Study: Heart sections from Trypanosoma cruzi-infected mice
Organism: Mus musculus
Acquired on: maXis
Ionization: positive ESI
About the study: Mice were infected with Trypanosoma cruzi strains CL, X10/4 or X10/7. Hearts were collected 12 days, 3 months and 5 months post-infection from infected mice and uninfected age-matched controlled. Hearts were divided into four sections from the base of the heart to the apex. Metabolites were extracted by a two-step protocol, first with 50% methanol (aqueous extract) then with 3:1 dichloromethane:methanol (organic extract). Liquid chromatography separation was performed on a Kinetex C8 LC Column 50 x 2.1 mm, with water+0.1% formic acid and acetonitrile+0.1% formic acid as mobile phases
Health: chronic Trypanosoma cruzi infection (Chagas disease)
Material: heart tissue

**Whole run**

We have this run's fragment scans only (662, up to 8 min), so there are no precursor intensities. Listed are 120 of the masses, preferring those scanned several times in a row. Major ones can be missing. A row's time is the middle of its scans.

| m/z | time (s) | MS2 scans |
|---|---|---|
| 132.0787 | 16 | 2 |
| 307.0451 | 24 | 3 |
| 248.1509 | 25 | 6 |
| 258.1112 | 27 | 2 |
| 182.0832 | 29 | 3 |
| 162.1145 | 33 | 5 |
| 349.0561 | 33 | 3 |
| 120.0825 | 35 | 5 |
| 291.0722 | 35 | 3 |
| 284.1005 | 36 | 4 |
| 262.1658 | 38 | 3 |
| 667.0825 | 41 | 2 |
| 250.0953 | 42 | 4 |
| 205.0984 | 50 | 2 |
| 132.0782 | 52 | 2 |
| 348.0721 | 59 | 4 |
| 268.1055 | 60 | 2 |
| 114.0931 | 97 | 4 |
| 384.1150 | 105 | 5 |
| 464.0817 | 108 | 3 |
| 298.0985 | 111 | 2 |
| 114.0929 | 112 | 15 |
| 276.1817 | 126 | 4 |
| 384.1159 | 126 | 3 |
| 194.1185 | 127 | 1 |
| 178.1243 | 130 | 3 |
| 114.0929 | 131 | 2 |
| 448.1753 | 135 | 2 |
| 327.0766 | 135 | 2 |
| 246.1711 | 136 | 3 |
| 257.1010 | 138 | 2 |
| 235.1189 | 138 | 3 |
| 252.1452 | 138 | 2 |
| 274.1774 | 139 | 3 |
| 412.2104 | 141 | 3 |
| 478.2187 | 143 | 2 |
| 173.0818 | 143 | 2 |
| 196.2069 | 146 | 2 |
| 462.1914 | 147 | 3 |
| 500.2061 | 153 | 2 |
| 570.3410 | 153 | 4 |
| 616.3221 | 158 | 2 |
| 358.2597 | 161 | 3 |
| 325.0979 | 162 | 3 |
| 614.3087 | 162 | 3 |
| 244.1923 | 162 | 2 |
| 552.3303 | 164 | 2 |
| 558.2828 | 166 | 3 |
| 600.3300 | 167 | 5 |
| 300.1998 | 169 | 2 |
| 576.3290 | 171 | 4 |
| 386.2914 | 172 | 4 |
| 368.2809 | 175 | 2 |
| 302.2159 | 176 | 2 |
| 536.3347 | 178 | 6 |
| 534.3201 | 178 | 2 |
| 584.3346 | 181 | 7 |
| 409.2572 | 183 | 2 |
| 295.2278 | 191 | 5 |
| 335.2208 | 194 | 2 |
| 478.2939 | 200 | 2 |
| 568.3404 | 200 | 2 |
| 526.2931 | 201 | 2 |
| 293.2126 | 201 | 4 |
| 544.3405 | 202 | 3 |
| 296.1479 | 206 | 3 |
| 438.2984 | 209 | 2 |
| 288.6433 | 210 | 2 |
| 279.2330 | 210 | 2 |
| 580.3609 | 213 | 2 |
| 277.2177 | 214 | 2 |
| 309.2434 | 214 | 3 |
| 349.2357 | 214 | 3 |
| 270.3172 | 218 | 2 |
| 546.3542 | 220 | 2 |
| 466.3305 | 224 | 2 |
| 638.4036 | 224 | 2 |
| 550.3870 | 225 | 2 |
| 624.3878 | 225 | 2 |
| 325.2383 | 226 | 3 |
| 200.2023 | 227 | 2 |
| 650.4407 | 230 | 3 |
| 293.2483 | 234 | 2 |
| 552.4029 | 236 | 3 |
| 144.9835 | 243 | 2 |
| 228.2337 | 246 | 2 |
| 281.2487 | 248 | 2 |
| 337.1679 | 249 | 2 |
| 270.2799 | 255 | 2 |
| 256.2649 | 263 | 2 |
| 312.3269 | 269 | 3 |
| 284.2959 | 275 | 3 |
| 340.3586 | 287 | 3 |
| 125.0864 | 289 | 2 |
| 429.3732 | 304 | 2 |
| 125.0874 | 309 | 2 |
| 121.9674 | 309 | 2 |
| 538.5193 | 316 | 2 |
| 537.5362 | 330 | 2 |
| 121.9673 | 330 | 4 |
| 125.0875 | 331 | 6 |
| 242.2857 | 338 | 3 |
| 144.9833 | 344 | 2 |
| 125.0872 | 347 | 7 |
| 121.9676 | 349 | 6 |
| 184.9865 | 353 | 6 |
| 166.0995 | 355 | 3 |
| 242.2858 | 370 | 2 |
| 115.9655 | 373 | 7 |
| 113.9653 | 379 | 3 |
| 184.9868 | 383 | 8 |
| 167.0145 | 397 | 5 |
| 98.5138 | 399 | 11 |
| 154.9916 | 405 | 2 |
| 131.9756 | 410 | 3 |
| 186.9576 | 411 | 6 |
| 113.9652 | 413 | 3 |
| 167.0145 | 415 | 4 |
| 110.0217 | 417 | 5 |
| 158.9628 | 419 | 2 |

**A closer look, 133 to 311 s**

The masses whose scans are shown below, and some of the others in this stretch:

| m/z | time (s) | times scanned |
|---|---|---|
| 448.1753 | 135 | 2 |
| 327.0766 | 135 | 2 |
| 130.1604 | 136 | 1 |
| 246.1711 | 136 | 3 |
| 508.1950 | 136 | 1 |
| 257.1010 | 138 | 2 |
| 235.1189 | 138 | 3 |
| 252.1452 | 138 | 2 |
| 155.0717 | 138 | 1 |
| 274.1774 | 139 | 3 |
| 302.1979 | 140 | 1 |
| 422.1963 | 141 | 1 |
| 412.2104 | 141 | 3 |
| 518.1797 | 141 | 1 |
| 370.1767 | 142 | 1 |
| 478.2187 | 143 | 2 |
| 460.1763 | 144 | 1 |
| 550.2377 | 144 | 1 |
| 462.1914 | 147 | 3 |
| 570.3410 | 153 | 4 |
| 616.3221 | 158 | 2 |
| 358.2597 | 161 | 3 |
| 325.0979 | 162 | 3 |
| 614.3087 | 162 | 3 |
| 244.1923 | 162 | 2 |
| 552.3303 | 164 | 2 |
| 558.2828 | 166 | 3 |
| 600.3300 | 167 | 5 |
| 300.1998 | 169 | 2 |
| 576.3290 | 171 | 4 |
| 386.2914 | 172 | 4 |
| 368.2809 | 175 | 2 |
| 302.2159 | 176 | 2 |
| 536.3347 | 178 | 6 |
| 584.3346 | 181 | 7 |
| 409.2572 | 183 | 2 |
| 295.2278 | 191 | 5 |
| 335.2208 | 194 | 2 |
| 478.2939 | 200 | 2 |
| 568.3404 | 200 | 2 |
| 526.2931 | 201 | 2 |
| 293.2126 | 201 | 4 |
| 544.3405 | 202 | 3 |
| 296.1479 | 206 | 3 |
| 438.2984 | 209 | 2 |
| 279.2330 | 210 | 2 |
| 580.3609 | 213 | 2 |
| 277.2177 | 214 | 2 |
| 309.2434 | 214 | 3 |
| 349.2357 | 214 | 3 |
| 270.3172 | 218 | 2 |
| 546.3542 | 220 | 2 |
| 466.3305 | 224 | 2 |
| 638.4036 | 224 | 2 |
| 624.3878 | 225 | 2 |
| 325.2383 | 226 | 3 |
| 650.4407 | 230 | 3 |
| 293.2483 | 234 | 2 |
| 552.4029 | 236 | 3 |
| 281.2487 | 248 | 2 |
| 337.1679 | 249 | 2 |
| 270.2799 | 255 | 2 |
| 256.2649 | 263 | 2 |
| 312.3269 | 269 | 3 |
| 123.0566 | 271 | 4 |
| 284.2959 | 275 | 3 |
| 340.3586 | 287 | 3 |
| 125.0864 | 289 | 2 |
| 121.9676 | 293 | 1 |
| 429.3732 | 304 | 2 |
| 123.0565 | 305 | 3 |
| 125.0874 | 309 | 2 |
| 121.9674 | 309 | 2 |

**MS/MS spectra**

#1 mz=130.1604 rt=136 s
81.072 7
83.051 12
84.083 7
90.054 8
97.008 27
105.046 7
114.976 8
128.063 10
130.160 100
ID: Unassigned.

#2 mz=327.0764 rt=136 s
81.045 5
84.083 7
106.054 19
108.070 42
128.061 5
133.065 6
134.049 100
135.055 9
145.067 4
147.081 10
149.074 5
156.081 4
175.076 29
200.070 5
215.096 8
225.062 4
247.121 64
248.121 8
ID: Tentative formulas, best first: C12H15N4O5S+, score 0.43. Mass differences fit SO3 to 247.121.

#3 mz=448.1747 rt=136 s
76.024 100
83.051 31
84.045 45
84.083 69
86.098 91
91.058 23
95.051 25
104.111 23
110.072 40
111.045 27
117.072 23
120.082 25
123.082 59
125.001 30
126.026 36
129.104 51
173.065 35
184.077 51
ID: Small ions: 129.104 C6H13N2O+, 123.082 C8H11O+, 111.045 C6H7O2+, 95.051 C6H7O+, 86.098 C5H12N+, 84.045 C4H6NO+. Possible markers: 86.098 (leucine or isoleucine immonium), 84.045 (glutamate or glutamine fragment).

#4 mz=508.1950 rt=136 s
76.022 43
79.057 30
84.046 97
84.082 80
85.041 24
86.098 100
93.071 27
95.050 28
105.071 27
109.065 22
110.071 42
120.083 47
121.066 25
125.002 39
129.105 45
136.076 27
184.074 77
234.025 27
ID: Small ions: 93.071 C7H9+, 86.098 C5H12N+, 85.041 C3H5N2O+, 84.082 C5H10N+, 84.046 C4H6NO+. Possible markers: 84.082 (lysine or pipecolate immonium), 84.046 (glutamate or glutamine fragment).

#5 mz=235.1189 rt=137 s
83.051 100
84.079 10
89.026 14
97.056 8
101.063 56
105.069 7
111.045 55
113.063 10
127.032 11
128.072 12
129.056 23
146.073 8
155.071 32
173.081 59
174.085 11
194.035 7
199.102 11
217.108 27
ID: Mass differences fit H2O to 217.108. Small ions: 128.072 C6H10NO2+, 84.079 C5H10N+.

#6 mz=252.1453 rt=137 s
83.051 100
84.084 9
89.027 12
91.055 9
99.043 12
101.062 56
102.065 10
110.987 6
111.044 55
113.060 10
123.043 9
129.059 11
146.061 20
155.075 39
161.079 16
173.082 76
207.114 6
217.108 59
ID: Tentative composition C10H22NO6+. This ion alone may not settle the call. Some main peaks are unassigned, so the spectrum may be mixed.

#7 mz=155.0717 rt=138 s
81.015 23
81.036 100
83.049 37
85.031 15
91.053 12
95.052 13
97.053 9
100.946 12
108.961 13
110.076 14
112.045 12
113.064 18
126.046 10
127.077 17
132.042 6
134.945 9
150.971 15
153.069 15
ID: The ion is C8H11O3+. A better scan would help confirm this. Some main peaks are unassigned, so the spectrum may be mixed.

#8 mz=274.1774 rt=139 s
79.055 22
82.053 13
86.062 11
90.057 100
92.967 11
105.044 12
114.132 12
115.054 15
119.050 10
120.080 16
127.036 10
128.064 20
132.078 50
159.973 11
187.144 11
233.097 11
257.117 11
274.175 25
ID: Tentative composition C12H24N3O4+. A better scan would help confirm this.

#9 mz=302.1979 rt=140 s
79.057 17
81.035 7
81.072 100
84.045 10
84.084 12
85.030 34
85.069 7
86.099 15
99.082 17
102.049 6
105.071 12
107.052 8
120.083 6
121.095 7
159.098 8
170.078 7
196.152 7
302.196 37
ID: Tentative composition C15H28NO5+. A better scan would help confirm this. Some main peaks are unassigned, so the spectrum may be mixed.

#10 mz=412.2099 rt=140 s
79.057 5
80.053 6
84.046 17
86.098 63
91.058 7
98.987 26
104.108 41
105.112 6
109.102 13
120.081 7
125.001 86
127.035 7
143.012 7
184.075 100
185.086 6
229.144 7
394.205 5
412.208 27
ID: A weak lead: LPC 9:1;O, C17H34NO8P, [M+H]+.
Peaks: 84.046 C4H6NO+; 86.098 C5H12N+; 104.108 C5H14NO+; 109.102 C8H13+; 120.081 C8H10N+; 125.001 C2H6O4P+; 229.144 C12H21O4+; 412.208 precursor

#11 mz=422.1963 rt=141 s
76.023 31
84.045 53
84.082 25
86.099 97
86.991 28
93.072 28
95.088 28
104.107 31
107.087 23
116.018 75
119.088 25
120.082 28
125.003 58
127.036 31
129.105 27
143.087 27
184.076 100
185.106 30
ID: Small ions: 120.082 C8H10N+, 107.087 C8H11+, 104.107 C5H14NO+, 84.082 C5H10N+, 84.045 C4H6NO+. Possible markers: 120.082 (phenylalanine immonium), 104.107 (choline), 84.082 (lysine or pipecolate immonium).

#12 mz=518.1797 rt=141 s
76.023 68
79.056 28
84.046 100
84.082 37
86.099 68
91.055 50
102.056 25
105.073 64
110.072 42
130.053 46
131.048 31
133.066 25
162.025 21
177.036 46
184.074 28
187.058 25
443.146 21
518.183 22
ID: C21H32N3O10S+; most likely C21H31N3O10S as [M+H]+. No structure assigned. Class: Carboxylic acids and derivatives. A better scan would help confirm this.
Peaks: 79.056 C6H7+; 84.046 C4H6NO+; 84.082 C5H10N+; 91.055 C7H7+; 102.056 C4H8NO2+; 105.073 C5H13S+; 110.072 C5H8N3+; 133.066 C9H9O+; 443.146 C19H27N2O8S+; 518.183 precursor

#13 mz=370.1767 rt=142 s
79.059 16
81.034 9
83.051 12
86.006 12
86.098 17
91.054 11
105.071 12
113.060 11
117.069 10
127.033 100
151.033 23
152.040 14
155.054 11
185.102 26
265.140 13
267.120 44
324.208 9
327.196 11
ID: Small ions: 86.098 C5H12N+. Possible markers: 86.098 (leucine or isoleucine immonium).

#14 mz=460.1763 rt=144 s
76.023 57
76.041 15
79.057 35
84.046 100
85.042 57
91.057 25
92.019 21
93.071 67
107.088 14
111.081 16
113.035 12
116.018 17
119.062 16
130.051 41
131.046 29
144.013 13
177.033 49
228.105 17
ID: Tentative composition C19H30N3O8S+.
Peaks: 76.023 C2H6NS+; 76.041 C2H6NO2+; 84.046 C4H6NO+; 91.057 C4H11S+; 93.071 C7H9+; 111.081 C7H11O+; 113.035 C4H5N2O2+; 116.018 C4H6NOS+; 119.062 C7H7N2+; 130.051 C5H8NO3+; 131.046 C4H7N2O3+; 228.105 C11H18NO2S+
Possible structures for C19H29N3O8S [M+H]+ (probability): CCC=CC=CC(CC(=O)O)SCC(NC(=O)CCC(N)C(=O)O)C(=O)NCC(=O)O (in silico) 10%; not listed 90%

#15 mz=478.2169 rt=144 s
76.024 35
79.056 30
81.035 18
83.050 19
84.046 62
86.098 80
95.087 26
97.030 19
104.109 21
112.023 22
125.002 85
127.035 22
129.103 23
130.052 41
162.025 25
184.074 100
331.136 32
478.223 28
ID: Small ions: 104.109 C5H14NO+, 95.087 C7H11+, 86.098 C5H12N+, 84.046 C4H6NO+, 81.035 C5H5O+, 79.056 C6H7+. Possible markers: 104.109 (choline), 84.046 (glutamate or glutamine fragment).

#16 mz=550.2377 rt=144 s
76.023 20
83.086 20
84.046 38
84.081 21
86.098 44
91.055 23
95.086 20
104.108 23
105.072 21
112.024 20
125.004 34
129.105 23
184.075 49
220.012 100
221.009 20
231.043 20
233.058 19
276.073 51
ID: Small ions: 104.108 C5H14NO+, 95.086 C7H11+, 84.081 C5H10N+, 84.046 C4H6NO+, 83.086 C6H11+. Possible markers: 104.108 (choline), 84.081 (lysine or pipecolate immonium), 84.046 (glutamate or glutamine fragment).

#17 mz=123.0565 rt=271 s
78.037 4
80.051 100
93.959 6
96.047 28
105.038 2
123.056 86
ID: [M+H]+ of C6H6N2O; best candidate, uncertain: Nicotinamide, NC(=O)c1cccnc1. Class: Pyridines and derivatives. A better scan would help confirm this.
Peaks: 80.051 C5H6N+; 123.056 precursor
Possible structures for C6H6N2O [M+H]+ (probability): Nicotinamide, NC(=O)c1cccnc1 58%; Isonicotinamide, NC(=O)c1ccncc1 9%; not listed 33%

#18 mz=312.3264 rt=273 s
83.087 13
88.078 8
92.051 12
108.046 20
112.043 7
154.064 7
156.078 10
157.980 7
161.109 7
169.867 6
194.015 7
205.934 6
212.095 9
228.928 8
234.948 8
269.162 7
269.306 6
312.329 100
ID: Tentative composition C20H42NO+. A better scan would help confirm this.

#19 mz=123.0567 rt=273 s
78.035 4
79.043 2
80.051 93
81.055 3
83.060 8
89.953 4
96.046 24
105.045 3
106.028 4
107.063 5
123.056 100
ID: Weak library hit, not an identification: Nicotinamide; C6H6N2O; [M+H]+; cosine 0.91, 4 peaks. Mass differences fit HCN to 96.046, HNCO to 80.051. Small ions: 96.046 C5H6NO+, 80.051 C5H6N+.

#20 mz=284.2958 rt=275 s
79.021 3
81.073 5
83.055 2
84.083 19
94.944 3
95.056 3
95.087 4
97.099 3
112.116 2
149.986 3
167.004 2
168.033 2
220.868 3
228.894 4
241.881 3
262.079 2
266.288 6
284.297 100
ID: Tentative composition C18H38NO+.

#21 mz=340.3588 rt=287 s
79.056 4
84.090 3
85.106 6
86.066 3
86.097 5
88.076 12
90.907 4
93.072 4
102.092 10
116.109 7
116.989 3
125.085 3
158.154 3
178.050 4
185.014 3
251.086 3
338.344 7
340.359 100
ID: Tentative composition C22H46NO+. A better scan would help confirm this.

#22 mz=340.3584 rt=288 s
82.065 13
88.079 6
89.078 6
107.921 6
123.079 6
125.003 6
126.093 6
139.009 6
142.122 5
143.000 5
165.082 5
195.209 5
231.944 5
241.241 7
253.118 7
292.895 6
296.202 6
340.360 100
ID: Tentative composition C22H46NO+. A better scan would help confirm this.

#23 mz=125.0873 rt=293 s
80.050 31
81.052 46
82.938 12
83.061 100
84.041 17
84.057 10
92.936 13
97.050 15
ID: Not annotated.

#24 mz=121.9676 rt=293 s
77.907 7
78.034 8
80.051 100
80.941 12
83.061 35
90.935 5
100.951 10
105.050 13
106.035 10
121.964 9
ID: Not annotated.

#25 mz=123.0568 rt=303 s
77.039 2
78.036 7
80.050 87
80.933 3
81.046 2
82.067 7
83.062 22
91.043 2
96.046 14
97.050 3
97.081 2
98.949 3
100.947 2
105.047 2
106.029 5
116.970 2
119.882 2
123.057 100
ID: Mass differences fit HCN to 96.046, HNCO to 80.050. Small ions: 83.062 C4H7N2+, 80.050 C5H6N+.

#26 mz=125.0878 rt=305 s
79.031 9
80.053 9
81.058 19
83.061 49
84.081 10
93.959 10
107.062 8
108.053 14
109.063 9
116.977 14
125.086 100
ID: No confident match or formula.

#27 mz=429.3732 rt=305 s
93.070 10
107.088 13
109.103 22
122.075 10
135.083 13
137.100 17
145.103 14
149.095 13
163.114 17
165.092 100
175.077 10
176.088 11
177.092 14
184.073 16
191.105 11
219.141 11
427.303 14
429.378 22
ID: Tentative composition C29H49O2+.
Peaks: 93.070 C7H9+; 109.103 C8H13+; 149.095 C10H13O+; 165.092 C10H13O2+; 175.077 C11H11O2+; 177.092 C11H13O2+; 191.105 C12H15O2+; 429.378 precursor

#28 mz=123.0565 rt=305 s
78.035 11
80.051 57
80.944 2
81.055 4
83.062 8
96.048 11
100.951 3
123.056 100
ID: Tentative composition C6H7N2O+. A better scan would help confirm this.
Peaks: 78.035 C5H4N+; 80.051 C5H6N+; 123.056 precursor
Possible structures for C6H6N2O [M+H]+ (probability): Nicotinamide, NC(=O)c1cccnc1 40%; Isonicotinamide, NC(=O)c1ccncc1 3%; not listed 57%

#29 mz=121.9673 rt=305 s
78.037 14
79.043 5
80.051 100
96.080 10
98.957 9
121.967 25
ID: Reads as inorganic or metal-containing ion. A better scan would help confirm this.

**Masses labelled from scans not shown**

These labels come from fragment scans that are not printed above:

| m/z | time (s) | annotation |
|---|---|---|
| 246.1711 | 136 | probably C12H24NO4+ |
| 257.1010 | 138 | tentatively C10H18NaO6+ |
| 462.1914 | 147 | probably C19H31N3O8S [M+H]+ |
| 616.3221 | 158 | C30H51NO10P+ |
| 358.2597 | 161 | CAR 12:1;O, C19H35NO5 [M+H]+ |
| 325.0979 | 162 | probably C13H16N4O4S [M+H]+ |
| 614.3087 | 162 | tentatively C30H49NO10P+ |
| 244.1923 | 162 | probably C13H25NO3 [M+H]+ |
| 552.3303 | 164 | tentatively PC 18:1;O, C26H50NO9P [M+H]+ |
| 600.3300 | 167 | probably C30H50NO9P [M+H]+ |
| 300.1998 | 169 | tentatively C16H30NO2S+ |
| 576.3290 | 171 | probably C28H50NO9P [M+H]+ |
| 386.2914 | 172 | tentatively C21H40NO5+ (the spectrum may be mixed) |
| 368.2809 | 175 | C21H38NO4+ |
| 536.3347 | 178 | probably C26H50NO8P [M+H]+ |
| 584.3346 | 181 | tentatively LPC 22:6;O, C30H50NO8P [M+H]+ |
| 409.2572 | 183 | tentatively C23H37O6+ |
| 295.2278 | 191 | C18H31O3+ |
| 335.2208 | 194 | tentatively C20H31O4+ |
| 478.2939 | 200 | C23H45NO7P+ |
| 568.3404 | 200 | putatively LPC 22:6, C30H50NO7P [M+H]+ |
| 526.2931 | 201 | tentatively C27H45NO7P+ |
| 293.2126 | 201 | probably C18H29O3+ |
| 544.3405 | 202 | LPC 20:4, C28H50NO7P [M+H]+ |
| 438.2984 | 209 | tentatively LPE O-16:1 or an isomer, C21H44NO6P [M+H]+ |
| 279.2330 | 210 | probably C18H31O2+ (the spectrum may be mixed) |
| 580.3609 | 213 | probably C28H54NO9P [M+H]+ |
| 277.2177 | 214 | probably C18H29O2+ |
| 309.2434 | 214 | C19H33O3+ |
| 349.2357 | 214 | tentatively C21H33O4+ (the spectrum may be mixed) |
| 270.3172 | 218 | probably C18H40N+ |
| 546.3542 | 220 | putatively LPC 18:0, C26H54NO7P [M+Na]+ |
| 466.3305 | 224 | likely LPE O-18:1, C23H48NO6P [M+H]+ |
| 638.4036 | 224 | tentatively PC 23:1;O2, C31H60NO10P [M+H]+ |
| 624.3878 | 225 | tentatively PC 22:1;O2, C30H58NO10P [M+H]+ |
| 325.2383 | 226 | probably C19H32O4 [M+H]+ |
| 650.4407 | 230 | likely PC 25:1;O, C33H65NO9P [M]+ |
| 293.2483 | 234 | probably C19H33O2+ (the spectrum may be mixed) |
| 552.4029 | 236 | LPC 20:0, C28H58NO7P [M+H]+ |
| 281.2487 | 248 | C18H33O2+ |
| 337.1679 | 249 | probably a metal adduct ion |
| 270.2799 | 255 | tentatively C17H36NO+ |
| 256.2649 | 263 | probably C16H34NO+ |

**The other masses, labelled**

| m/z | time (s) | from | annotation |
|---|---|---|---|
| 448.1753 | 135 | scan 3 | no label |
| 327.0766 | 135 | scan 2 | no label |
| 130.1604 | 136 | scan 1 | no label |
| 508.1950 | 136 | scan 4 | no label |
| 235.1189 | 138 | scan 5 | no label |
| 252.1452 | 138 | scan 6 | tentatively C10H22NO6+ (the spectrum may be mixed) |
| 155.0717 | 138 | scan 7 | probably C8H11O3+ (the spectrum may be mixed) |
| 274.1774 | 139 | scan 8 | tentatively C12H24N3O4+ |
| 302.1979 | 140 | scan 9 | tentatively C15H28NO5+ (the spectrum may be mixed) |
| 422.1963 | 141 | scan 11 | no label |
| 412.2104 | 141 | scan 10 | tentatively LPC 9:1;O, C17H34NO8P [M+H]+ |
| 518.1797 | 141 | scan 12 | probably C21H31N3O10S [M+H]+ |
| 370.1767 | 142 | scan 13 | no label |
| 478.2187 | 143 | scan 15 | no label |
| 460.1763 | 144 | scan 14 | tentatively C19H30N3O8S+ |
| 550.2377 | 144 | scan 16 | no label |
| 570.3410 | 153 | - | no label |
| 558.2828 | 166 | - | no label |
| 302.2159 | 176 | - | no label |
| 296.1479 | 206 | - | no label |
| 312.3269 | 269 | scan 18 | tentatively C20H42NO+ |
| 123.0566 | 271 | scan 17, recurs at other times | tentatively Nicotinamide, C6H6N2O [M+H]+ (perhaps background, or a peak's tail) |
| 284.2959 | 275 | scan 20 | tentatively C18H38NO+ |
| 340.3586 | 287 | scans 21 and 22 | tentatively C22H46NO+ |
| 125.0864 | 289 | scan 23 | no label |
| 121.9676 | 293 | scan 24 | no label |
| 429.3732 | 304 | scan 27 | tentatively C29H49O2+ |
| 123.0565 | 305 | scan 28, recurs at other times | tentatively C6H7N2O+ (perhaps background, or a peak's tail) |
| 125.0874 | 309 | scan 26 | no label |
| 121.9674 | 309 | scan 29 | probably an inorganic or metal-containing ion |